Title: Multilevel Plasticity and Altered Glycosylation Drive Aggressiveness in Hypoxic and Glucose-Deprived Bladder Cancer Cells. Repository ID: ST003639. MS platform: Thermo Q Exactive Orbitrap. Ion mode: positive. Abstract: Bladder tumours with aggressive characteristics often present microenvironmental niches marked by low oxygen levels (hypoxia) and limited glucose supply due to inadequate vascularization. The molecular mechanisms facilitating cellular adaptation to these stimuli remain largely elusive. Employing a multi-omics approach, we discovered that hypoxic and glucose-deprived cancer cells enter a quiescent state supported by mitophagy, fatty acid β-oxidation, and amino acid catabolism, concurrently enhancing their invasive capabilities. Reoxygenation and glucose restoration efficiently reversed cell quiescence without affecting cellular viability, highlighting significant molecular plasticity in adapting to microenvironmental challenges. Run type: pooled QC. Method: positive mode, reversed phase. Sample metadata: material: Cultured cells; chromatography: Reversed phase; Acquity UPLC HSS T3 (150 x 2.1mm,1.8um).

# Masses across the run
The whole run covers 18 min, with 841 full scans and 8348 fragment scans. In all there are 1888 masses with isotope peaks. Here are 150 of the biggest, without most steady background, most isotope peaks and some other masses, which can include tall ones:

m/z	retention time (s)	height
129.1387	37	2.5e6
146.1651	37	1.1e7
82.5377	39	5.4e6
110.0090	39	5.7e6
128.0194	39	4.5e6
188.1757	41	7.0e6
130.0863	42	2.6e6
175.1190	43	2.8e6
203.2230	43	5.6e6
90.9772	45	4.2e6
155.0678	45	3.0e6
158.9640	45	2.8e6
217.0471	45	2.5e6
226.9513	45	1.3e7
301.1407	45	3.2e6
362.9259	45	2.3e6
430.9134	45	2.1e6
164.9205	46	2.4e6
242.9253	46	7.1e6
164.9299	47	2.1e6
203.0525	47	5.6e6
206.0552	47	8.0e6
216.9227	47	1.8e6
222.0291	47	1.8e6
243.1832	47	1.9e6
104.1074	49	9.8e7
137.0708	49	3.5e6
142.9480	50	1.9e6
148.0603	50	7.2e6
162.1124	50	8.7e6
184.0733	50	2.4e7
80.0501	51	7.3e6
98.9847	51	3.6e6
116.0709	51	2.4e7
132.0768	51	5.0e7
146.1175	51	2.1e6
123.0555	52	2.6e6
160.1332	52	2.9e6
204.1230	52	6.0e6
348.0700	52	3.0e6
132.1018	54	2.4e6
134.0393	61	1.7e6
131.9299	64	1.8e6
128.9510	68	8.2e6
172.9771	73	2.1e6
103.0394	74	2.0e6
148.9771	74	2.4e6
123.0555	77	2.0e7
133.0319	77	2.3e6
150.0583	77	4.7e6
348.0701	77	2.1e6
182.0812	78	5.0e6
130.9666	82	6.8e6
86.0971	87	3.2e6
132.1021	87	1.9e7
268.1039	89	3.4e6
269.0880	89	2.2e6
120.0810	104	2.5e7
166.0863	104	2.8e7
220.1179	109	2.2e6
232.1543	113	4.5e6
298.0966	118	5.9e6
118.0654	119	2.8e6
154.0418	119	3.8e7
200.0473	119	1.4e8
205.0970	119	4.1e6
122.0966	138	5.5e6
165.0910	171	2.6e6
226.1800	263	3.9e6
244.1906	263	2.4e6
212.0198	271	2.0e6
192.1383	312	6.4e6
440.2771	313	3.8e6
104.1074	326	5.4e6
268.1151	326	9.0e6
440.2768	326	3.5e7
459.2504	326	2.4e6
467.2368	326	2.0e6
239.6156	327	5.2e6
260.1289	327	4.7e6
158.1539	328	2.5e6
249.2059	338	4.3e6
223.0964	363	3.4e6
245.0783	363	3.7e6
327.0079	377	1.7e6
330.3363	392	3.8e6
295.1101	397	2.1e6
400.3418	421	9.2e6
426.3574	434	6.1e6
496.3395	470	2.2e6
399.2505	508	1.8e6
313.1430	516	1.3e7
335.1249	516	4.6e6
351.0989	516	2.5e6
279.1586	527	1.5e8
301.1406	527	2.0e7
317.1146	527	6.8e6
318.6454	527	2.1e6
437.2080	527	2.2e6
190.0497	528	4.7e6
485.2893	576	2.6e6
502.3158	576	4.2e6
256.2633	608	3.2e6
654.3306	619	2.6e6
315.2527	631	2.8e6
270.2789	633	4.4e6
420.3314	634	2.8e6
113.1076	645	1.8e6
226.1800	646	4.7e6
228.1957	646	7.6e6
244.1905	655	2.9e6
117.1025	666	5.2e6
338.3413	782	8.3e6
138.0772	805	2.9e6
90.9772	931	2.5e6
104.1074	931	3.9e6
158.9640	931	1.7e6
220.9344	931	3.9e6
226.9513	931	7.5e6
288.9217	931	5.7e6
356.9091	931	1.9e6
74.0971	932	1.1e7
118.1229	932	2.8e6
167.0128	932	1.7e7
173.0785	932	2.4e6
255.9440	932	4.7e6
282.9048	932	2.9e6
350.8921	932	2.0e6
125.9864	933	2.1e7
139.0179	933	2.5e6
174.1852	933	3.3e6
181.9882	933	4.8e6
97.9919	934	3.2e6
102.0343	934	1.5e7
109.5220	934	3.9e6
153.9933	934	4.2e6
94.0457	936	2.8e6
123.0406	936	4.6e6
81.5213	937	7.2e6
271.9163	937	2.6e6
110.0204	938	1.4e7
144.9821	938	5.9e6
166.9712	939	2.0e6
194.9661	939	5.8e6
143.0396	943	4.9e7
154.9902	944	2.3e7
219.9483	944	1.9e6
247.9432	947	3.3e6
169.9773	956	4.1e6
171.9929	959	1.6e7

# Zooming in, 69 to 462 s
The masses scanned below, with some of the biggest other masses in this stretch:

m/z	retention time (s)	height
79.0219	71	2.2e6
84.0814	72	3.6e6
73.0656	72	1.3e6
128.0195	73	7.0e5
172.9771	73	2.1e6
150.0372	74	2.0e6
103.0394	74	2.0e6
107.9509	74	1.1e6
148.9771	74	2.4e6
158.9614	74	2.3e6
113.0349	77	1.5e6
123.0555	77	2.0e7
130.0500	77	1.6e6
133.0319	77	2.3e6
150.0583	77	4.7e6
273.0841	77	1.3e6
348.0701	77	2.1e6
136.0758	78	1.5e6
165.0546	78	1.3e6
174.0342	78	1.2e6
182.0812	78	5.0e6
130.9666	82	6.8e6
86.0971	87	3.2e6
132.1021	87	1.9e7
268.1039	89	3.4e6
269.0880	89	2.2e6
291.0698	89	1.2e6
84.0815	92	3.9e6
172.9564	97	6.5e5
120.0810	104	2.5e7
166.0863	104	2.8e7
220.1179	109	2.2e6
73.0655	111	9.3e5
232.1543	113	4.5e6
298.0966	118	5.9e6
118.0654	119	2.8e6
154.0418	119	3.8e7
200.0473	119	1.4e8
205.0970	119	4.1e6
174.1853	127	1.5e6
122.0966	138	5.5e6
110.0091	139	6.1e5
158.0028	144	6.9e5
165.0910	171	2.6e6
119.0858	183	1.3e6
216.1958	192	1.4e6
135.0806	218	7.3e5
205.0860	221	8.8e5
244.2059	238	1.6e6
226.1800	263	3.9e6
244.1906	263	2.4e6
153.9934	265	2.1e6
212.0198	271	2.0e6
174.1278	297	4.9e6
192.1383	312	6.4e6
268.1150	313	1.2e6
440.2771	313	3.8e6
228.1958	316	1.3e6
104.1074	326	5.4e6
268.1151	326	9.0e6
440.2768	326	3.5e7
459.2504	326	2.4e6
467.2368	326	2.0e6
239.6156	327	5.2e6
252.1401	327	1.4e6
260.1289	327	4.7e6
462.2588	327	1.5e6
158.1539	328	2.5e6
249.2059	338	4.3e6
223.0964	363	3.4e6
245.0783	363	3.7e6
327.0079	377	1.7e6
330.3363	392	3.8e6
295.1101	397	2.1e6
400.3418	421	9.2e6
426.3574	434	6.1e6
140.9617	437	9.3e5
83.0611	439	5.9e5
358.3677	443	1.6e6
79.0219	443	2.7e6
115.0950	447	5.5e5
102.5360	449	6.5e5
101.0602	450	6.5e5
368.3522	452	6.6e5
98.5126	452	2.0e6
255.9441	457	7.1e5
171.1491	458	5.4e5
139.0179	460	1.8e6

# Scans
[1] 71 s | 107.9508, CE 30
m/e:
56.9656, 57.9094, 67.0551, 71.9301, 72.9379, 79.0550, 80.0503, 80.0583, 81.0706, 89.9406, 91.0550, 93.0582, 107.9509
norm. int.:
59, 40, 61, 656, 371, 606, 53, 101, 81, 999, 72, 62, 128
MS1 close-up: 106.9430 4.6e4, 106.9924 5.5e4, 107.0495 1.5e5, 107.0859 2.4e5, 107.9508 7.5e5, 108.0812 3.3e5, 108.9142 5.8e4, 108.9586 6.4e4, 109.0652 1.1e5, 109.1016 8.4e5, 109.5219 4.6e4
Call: Likely iron adduct ion: FeH4O3+.

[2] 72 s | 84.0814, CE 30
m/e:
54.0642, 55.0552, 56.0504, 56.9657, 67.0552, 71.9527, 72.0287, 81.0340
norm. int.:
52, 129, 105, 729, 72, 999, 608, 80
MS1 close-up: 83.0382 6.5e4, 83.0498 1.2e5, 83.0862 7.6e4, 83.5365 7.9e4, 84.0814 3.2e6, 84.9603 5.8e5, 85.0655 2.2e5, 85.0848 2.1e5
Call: Neutral losses: C2H4 to 56.0504. Fragments with one fitting formula: 67.0552 C5H7+, 56.0504 C3H6N+. Formula: undetermined. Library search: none.

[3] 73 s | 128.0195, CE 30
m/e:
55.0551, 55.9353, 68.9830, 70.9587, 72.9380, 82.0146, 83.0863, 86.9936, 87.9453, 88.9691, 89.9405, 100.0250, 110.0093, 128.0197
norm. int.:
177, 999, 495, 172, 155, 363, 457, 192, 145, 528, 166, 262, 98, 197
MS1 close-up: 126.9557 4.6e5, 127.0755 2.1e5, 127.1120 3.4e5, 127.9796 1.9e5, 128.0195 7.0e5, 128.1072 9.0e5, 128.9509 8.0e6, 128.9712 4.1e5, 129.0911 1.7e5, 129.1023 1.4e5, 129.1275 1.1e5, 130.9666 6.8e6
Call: Neutral losses: CH2O2 to 82.0146. Formula: undetermined. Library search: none. The spectrum may be mixed.

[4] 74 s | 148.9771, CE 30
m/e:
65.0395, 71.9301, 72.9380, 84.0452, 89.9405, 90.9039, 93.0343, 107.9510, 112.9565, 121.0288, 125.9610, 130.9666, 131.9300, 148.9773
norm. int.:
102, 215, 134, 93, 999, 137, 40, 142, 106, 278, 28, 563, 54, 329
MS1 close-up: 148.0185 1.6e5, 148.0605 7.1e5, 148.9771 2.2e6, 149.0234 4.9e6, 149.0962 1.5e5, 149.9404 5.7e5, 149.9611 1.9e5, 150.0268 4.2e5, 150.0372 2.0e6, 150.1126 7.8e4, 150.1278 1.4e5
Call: Likely inorganic or metal-containing ion. The spectrum may be mixed.

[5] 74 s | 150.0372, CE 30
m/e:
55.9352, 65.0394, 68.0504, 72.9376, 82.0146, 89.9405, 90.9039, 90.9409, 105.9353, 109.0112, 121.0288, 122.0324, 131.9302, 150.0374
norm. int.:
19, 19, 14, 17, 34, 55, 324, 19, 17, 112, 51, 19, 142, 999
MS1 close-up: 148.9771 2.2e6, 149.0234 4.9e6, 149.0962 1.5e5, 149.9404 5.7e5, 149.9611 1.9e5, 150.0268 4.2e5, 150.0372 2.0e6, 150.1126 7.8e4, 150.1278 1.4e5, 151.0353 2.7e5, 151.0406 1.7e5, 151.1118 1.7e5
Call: The ion is C8H8NS+.

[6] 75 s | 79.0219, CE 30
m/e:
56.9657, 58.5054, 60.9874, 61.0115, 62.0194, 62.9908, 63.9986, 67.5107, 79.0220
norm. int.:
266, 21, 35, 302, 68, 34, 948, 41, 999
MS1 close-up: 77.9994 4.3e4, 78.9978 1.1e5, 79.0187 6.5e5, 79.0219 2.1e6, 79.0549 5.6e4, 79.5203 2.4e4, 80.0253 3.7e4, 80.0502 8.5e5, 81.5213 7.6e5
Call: Ion formula probably C2H7OS+.
Ranked candidates for C2H6OS [M+H]+:
- Dimethyl sulfoxide, C[S+](C)[O-], p=40%
- 2-Mercaptoethanol, OCCS, p=4%
- other, p=56%
Assigned peaks:
- 61.0115: C2H5S+ (H2O lost)
- 79.0220: C2H7OS+ precursor

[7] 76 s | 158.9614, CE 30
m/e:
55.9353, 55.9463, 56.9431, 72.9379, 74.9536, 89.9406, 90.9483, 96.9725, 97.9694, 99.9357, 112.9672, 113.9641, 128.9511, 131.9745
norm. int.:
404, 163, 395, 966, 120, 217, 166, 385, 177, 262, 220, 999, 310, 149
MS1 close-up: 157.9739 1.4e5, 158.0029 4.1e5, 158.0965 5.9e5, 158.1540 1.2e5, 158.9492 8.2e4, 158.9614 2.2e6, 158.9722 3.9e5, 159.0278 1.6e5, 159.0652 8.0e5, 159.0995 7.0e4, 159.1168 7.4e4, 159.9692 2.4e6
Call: Likely salt cluster ion.

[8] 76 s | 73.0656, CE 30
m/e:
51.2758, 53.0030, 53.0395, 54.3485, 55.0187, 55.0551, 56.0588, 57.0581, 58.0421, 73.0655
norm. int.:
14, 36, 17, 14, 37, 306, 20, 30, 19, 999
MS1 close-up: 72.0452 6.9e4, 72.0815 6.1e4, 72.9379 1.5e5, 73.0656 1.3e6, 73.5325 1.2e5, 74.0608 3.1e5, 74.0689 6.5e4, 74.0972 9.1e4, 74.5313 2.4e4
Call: Ion formula probably C4H9O+.
Ranked candidates for C4H8O [M+H]+:
- 2-methylpropanal, CC(C)C=O, p=18%
- Butanone, CCC(C)=O, p=14%
- Butanal, CCCC=O, p=6%
- other, p=62%
Assigned peaks:
- 55.0551: C4H7+ (H2O lost)
- 73.0655: C4H9O+ precursor

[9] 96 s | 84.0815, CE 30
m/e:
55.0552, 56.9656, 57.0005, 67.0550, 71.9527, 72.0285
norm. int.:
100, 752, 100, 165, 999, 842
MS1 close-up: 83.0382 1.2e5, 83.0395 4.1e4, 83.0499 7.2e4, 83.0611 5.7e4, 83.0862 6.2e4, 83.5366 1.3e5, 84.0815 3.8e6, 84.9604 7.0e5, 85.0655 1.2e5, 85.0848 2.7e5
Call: Neutral losses: NH3 to 67.0550. Fragments with one fitting formula: 67.0550 C5H7+. Formula: undetermined. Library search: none.

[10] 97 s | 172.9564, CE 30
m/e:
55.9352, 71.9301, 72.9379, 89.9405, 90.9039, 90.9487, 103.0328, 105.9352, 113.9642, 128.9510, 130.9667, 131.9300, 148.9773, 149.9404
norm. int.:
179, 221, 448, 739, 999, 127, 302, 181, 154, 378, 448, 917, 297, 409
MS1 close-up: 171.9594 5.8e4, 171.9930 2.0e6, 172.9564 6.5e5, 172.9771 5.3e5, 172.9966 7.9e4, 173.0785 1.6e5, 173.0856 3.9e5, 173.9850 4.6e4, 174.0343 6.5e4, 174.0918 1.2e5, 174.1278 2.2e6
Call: Likely inorganic or metal-containing ion. The spectrum may be mixed.

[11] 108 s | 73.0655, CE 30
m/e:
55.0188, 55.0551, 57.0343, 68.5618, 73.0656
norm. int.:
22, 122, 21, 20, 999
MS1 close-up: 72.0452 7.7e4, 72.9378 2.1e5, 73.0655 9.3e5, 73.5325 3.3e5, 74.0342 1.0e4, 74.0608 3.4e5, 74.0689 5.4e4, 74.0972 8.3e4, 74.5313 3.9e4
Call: Ion formula probably C4H9O+.
Ranked candidates for C4H8O [M+H]+:
- Tetrahydrofuran, C1CCOC1, p=7%
- Butanone, CCC(C)=O, p=7%
- 2-methylpropanal, CC(C)C=O, p=5%
- other, p=81%
Assigned peaks:
- 55.0551: C4H7+ (H2O lost)
- 57.0343: C3H5O+ (CH4 lost)
- 73.0656: C4H9O+ precursor

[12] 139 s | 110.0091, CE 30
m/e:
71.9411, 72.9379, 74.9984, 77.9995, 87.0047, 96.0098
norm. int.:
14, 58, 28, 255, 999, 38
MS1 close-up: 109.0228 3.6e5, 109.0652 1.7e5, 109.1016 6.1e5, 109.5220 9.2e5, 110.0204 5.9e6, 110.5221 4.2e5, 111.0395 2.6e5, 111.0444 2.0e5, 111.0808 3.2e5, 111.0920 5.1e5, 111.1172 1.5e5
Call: Likely magnesium adduct ion: MgC3H4NO2+. The spectrum may be mixed.

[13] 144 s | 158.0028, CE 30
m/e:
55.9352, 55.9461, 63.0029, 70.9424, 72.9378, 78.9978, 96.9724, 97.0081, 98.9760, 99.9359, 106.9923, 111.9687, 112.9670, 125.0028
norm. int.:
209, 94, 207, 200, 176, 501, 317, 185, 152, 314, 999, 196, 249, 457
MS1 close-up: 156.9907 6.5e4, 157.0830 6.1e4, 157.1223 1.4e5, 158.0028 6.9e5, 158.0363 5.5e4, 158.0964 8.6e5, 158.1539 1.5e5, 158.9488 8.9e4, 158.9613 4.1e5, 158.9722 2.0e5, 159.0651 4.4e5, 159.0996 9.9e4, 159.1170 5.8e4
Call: Likely inorganic or metal-containing ion. The spectrum may be mixed.

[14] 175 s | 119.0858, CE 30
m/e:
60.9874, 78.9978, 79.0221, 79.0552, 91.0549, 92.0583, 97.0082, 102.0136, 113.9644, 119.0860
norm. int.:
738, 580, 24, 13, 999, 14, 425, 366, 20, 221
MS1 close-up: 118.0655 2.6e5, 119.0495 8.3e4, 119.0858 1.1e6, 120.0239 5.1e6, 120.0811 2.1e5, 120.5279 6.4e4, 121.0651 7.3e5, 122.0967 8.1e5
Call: The ion is C9H11+. Possibly formed in the source. Some main peaks are unassigned, so the spectrum may be mixed.

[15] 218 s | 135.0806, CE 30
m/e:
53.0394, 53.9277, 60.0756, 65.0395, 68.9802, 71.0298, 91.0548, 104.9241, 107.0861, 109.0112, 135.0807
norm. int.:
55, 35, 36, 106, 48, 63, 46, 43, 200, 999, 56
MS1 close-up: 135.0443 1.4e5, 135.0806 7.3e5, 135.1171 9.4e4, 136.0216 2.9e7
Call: The ion is C9H11O+. Some main peaks are unassigned, so the spectrum may be mixed.

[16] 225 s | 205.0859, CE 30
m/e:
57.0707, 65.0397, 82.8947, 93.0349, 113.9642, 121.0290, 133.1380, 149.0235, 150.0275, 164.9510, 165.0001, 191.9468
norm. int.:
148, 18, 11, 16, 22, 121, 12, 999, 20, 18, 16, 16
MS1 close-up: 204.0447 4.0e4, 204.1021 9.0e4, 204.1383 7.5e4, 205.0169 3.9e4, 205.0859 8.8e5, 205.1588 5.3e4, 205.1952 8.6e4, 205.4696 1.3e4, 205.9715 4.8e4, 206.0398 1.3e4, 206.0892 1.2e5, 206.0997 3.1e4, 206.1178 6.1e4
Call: Likely Monobutyl phthalate, CCCCOC(=O)c1ccccc1C(=O)O or a close isomer (C12H14O4, [M+H-H2O]+). Class: Benzene and substituted derivatives.
Ranked candidates for C12H14O4 [M+H-H2O]+:
- Monobutyl phthalate, CCCCOC(=O)c1ccccc1C(=O)O, p=48%
- other, p=52%
Assigned peaks:
- 57.0707: C4H9+
- 121.0290: C7H5O2+ (C5H8O lost)
- 149.0235: C8H5O3+ (C4H8 lost)

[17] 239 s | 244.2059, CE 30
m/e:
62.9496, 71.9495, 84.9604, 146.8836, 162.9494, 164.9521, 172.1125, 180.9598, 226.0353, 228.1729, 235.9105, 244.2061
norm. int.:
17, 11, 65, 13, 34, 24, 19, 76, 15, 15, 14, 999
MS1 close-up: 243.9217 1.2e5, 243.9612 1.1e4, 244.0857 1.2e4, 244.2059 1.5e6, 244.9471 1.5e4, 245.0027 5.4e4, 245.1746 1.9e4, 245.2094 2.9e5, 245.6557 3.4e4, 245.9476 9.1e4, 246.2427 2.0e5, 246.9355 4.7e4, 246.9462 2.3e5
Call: Ion formula probably C17H26N+.

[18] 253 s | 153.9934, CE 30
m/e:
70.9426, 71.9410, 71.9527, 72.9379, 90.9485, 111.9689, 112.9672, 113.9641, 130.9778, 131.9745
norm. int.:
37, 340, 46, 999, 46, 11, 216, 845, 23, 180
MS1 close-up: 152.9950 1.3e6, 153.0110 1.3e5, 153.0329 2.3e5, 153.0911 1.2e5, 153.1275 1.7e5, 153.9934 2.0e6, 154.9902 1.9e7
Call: Likely inorganic or metal-containing ion.

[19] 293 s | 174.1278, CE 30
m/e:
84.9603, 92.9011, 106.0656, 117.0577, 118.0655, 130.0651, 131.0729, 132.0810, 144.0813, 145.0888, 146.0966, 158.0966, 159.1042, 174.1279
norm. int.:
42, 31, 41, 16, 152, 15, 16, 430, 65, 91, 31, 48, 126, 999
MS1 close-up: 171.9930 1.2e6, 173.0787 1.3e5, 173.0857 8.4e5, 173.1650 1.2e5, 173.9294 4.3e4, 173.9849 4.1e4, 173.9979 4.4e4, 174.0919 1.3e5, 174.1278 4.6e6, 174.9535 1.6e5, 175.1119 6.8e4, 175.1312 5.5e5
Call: Likely 2,2,4-Trimethyl-1,2-dihydroquinoline, CC1=CC(C)(C)Nc2ccccc21 (C12H15N, [M+H]+). Class: Quinolines and derivatives.
Ranked candidates for C12H15N [M+H]+:
- 2,2,4-Trimethyl-1,2-dihydroquinoline, CC1=CC(C)(C)Nc2ccccc21, p=88%
- other, p=12%
Assigned peaks:
- 106.0656: C7H8N+ (C5H8 lost)
- 118.0655: C8H8N+ (C4H8 lost)
- 132.0810: C9H10N+ (C3H6 lost)
- 144.0813: C10H10N+ (C2H6 lost)
- 145.0888: C10H11N+•
- 146.0966: C10H12N+ (C2H4 lost)
- 158.0966: C11H12N+ (CH4 lost)
- 159.1042: C11H13N+•
- 174.1279: C12H16N+ precursor

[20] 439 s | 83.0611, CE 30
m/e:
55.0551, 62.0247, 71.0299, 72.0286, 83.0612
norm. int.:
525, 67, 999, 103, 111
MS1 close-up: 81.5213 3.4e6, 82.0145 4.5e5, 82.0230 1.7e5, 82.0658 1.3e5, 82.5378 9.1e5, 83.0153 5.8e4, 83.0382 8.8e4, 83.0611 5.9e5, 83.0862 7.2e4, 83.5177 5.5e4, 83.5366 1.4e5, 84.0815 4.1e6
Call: Ion formula probably C4H7N2+. Some main peaks are unassigned, so the spectrum may be mixed. The spectrum may be mixed.

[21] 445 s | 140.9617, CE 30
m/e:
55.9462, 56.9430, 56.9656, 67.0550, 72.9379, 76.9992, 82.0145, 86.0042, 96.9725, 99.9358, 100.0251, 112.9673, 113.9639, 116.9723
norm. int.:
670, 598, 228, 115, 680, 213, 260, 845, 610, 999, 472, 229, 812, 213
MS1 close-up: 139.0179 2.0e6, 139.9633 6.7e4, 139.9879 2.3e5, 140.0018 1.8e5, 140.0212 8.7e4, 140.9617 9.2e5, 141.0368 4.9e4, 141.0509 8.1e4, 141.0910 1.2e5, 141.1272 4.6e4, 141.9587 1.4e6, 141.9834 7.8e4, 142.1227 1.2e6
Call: Likely inorganic or metal-containing ion.

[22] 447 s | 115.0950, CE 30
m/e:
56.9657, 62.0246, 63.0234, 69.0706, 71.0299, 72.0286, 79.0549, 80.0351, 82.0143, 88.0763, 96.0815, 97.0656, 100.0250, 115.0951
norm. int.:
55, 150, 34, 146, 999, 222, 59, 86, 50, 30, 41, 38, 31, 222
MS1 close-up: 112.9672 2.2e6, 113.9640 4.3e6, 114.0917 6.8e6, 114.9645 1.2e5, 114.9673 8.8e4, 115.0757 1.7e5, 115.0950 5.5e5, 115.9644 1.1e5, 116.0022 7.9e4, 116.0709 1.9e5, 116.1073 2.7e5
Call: Ion formula probably C6H12NO+. What was isolated is the M+1 isotope of that ion.

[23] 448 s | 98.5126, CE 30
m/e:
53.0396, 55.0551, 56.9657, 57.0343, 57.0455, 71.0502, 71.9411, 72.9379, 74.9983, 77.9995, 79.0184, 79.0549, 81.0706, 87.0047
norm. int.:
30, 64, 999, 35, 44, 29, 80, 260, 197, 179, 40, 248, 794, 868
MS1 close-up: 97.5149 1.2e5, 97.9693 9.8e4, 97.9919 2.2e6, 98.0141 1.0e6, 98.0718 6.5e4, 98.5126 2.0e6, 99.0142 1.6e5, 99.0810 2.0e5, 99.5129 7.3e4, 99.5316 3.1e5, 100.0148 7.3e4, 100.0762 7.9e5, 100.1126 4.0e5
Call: Formula: undetermined. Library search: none. The spectrum may be mixed.

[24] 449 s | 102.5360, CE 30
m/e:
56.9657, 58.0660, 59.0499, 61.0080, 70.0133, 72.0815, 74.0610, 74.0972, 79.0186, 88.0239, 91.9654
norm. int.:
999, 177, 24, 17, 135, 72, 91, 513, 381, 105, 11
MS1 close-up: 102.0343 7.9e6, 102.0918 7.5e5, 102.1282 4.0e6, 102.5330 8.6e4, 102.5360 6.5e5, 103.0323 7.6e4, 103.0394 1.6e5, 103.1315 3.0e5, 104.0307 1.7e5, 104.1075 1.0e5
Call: Formula: undetermined. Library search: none. The spectrum may be mixed.

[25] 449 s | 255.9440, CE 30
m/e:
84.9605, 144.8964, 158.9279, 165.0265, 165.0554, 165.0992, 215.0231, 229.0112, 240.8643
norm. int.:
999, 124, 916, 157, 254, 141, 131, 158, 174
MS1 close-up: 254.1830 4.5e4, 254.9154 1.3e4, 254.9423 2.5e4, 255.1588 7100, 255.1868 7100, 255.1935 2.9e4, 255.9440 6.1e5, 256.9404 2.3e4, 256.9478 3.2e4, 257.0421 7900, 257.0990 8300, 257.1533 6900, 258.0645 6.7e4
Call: Likely inorganic or metal-containing ion.

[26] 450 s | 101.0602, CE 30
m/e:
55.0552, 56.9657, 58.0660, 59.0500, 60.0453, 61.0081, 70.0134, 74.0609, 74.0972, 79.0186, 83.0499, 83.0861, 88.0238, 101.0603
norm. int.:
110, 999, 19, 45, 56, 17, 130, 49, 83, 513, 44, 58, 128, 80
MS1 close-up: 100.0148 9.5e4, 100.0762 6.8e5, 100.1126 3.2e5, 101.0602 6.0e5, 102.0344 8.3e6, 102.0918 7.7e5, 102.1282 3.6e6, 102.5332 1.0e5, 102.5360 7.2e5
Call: C5H9O2+; most likely C5H8O2 as [M+H]+. No structure assigned. Some main peaks are unassigned, so the spectrum may be mixed.

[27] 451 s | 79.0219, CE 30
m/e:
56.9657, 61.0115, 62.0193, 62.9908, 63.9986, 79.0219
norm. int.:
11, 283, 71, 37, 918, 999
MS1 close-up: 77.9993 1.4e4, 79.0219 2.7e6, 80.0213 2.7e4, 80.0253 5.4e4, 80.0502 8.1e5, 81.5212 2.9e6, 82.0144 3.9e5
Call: Ion formula probably C2H7OS+.
Ranked candidates for C2H6OS [M+H]+:
- Dimethyl sulfoxide, C[S+](C)[O-], p=41%
- 2-Mercaptoethanol, OCCS, p=4%
- other, p=55%
Assigned peaks:
- 61.0115: C2H5S+ (H2O lost)
- 62.9908: CH3OS+ (CH4 lost)
- 79.0219: C2H7OS+ precursor

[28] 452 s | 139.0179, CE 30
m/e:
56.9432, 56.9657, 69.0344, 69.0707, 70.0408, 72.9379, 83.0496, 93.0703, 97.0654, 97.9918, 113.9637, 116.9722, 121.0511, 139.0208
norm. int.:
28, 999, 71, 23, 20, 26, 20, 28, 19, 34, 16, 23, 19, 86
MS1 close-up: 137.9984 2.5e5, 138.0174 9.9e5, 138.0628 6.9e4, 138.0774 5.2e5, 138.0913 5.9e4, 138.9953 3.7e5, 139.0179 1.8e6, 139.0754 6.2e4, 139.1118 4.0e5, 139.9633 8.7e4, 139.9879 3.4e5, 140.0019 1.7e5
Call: Likely inorganic or metal-containing ion.

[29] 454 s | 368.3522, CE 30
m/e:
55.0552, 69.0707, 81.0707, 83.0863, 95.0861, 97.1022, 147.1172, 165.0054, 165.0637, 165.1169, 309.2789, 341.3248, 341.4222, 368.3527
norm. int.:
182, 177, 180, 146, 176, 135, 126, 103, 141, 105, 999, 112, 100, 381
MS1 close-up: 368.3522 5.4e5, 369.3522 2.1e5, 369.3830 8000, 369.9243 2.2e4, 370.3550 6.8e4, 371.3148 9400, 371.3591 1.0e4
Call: Tentatively the lipid FA 18:1 ester of choline (C23H46NO2, [M]+).
Assigned peaks:
- 55.0552: C4H7+
- 69.0707: C5H9+
- 81.0707: C6H9+
- 83.0863: C6H11+
- 95.0861: C7H11+
- 97.1022: C7H13+
- 147.1172: C11H15+
- 309.2789: C20H37O2+ (C3H9N lost)
- 368.3527: C23H46NO2+ precursor

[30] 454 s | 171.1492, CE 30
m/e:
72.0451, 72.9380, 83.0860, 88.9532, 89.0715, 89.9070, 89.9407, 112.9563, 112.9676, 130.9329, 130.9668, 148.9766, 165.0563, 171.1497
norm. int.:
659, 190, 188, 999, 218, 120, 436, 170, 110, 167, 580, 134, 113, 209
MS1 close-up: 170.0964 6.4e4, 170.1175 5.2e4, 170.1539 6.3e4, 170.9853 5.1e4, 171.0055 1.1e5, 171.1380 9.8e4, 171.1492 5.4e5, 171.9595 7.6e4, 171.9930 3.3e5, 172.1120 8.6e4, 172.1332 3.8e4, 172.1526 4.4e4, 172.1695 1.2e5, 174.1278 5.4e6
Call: The ion is C9H19N2O+. A better scan would help confirm this. Some main peaks are unassigned, so the spectrum may be mixed.

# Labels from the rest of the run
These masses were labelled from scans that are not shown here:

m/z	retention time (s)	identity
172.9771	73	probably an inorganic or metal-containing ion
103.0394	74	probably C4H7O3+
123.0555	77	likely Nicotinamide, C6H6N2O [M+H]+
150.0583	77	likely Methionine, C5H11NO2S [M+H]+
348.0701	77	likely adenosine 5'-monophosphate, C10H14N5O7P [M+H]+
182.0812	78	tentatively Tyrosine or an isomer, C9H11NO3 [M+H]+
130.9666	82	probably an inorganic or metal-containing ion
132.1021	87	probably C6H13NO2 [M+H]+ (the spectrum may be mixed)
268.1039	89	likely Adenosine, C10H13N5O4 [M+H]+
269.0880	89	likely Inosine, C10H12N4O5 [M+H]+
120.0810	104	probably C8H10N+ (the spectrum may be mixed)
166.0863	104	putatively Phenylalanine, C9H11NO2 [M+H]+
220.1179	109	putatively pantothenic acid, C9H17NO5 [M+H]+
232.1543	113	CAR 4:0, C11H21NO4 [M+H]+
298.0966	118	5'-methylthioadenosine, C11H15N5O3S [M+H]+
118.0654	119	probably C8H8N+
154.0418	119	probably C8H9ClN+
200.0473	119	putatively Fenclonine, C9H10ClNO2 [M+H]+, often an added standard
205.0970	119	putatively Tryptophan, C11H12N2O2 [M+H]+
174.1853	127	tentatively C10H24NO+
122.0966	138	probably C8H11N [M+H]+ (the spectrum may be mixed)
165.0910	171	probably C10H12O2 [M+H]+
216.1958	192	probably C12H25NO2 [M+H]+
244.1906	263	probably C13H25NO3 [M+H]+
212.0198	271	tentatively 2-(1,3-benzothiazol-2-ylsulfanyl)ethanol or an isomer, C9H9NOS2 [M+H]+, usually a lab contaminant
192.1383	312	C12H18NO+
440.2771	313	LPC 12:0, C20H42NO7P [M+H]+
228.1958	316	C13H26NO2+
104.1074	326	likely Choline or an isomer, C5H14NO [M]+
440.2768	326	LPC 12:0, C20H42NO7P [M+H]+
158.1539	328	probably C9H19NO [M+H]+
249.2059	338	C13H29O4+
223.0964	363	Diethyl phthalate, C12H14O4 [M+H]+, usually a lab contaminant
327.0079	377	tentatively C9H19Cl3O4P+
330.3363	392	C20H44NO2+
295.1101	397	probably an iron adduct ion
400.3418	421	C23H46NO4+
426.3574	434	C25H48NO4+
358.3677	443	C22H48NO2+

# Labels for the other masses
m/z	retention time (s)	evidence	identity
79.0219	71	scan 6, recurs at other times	tentatively C2H7OS+ (perhaps background, or a peak's tail)
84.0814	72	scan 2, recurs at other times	unknown (perhaps background, or a peak's tail)
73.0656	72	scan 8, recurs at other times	tentatively C4H9O+ (perhaps background, or a peak's tail)
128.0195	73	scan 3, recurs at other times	unknown (perhaps background, or a peak's tail)
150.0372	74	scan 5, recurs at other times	probably C8H8NS+ (perhaps background, or a peak's tail)
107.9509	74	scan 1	probably an iron adduct ion
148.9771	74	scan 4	probably an inorganic or metal-containing ion
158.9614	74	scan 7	probably a salt cluster ion
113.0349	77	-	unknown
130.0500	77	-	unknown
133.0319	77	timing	probably [M+H-NH3]+ of the molecule that gives 150.0583 (likely Methionine)
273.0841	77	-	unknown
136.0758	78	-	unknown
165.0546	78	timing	probably [M+H-NH3]+ of the molecule that gives 182.0812 (tentatively Tyrosine or an isomer)
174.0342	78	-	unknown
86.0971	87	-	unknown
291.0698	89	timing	probably [M+Na]+ of the molecule that gives 269.0880 (likely Inosine)
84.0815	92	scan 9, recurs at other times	unknown (perhaps background, or a peak's tail)
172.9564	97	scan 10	probably an inorganic or metal-containing ion
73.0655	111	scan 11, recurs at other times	tentatively C4H9O+ (perhaps background, or a peak's tail)
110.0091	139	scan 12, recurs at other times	probably a magnesium adduct ion (perhaps background, or a peak's tail)
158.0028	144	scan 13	probably an inorganic or metal-containing ion
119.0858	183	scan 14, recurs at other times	probably C9H11+ (the spectrum may be mixed) (perhaps background, or a peak's tail)
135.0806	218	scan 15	probably C9H11O+ (the spectrum may be mixed)
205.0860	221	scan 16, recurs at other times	likely Monobutyl phthalate or an isomer, C12H14O4 [M+H-H2O]+, usually a lab contaminant (perhaps background, or a peak's tail)
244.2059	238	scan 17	tentatively C17H26N+
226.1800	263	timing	probably [M+H-H2O]+ of the molecule that gives 244.1906 (C13H25NO3)
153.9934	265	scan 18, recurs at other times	probably an inorganic or metal-containing ion (perhaps background, or a peak's tail)
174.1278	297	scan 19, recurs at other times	likely 2,2,4-Trimethyl-1,2-dihydroquinoline, C12H15N [M+H]+, usually a lab contaminant (perhaps background, or a peak's tail)
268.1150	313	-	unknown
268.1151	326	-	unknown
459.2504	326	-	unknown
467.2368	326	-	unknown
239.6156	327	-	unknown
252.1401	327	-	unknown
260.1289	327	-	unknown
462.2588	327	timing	probably [M+Na]+ of the molecule that gives 440.2768 (LPC 12:0)
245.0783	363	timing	probably [M+Na]+ of the molecule that gives 223.0964 (Diethyl phthalate), usually a lab contaminant
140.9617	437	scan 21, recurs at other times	probably an inorganic or metal-containing ion (perhaps background, or a peak's tail)
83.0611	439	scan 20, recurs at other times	tentatively C4H7N2+ (the spectrum may be mixed) (perhaps background, or a peak's tail)
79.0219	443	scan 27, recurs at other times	tentatively C2H7OS+ (perhaps background, or a peak's tail)
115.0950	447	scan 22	perhaps an isotope peak of C6H12NO+
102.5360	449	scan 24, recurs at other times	unknown (perhaps background, or a peak's tail)
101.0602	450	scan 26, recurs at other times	probably C5H8O2 [M+H]+ (the spectrum may be mixed) (perhaps background, or a peak's tail)
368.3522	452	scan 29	tentatively FA 18:1 ester of choline, C23H46NO2 [M]+
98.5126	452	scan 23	unknown
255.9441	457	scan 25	probably an inorganic or metal-containing ion
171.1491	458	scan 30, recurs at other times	probably C9H19N2O+ (the spectrum may be mixed) (perhaps background, or a peak's tail)
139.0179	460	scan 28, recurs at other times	probably an inorganic or metal-containing ion (perhaps background, or a peak's tail)

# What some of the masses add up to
- At 77 s, 2 masses probably come from one molecule, likely Methionine (C5H11NO2S): 150.0583 [M+H]+ and 133.0319 [M+H-NH3]+.
- At 78 s, 2 masses probably come from one molecule, tentatively Tyrosine or an isomer (C9H11NO3): 182.0812 [M+H]+ and 165.0546 [M+H-NH3]+.
- At 89 s, 2 masses probably come from one molecule, likely Inosine (C10H12N4O5): 269.0880 [M+H]+ and 291.0698 [M+Na]+.
- At 263 s, 2 masses probably come from one molecule, C13H25NO3: 244.1906 [M+H]+ and 226.1800 [M+H-H2O]+.
- At 326 s, 2 masses probably come from one molecule, LPC 12:0 (C20H42NO7P): 440.2768 [M+H]+ and 462.2588 [M+Na]+.
- At 363 s, 2 masses probably come from one molecule, Diethyl phthalate (C12H14O4), usually a lab contaminant: 223.0964 [M+H]+ and 245.0783 [M+Na]+.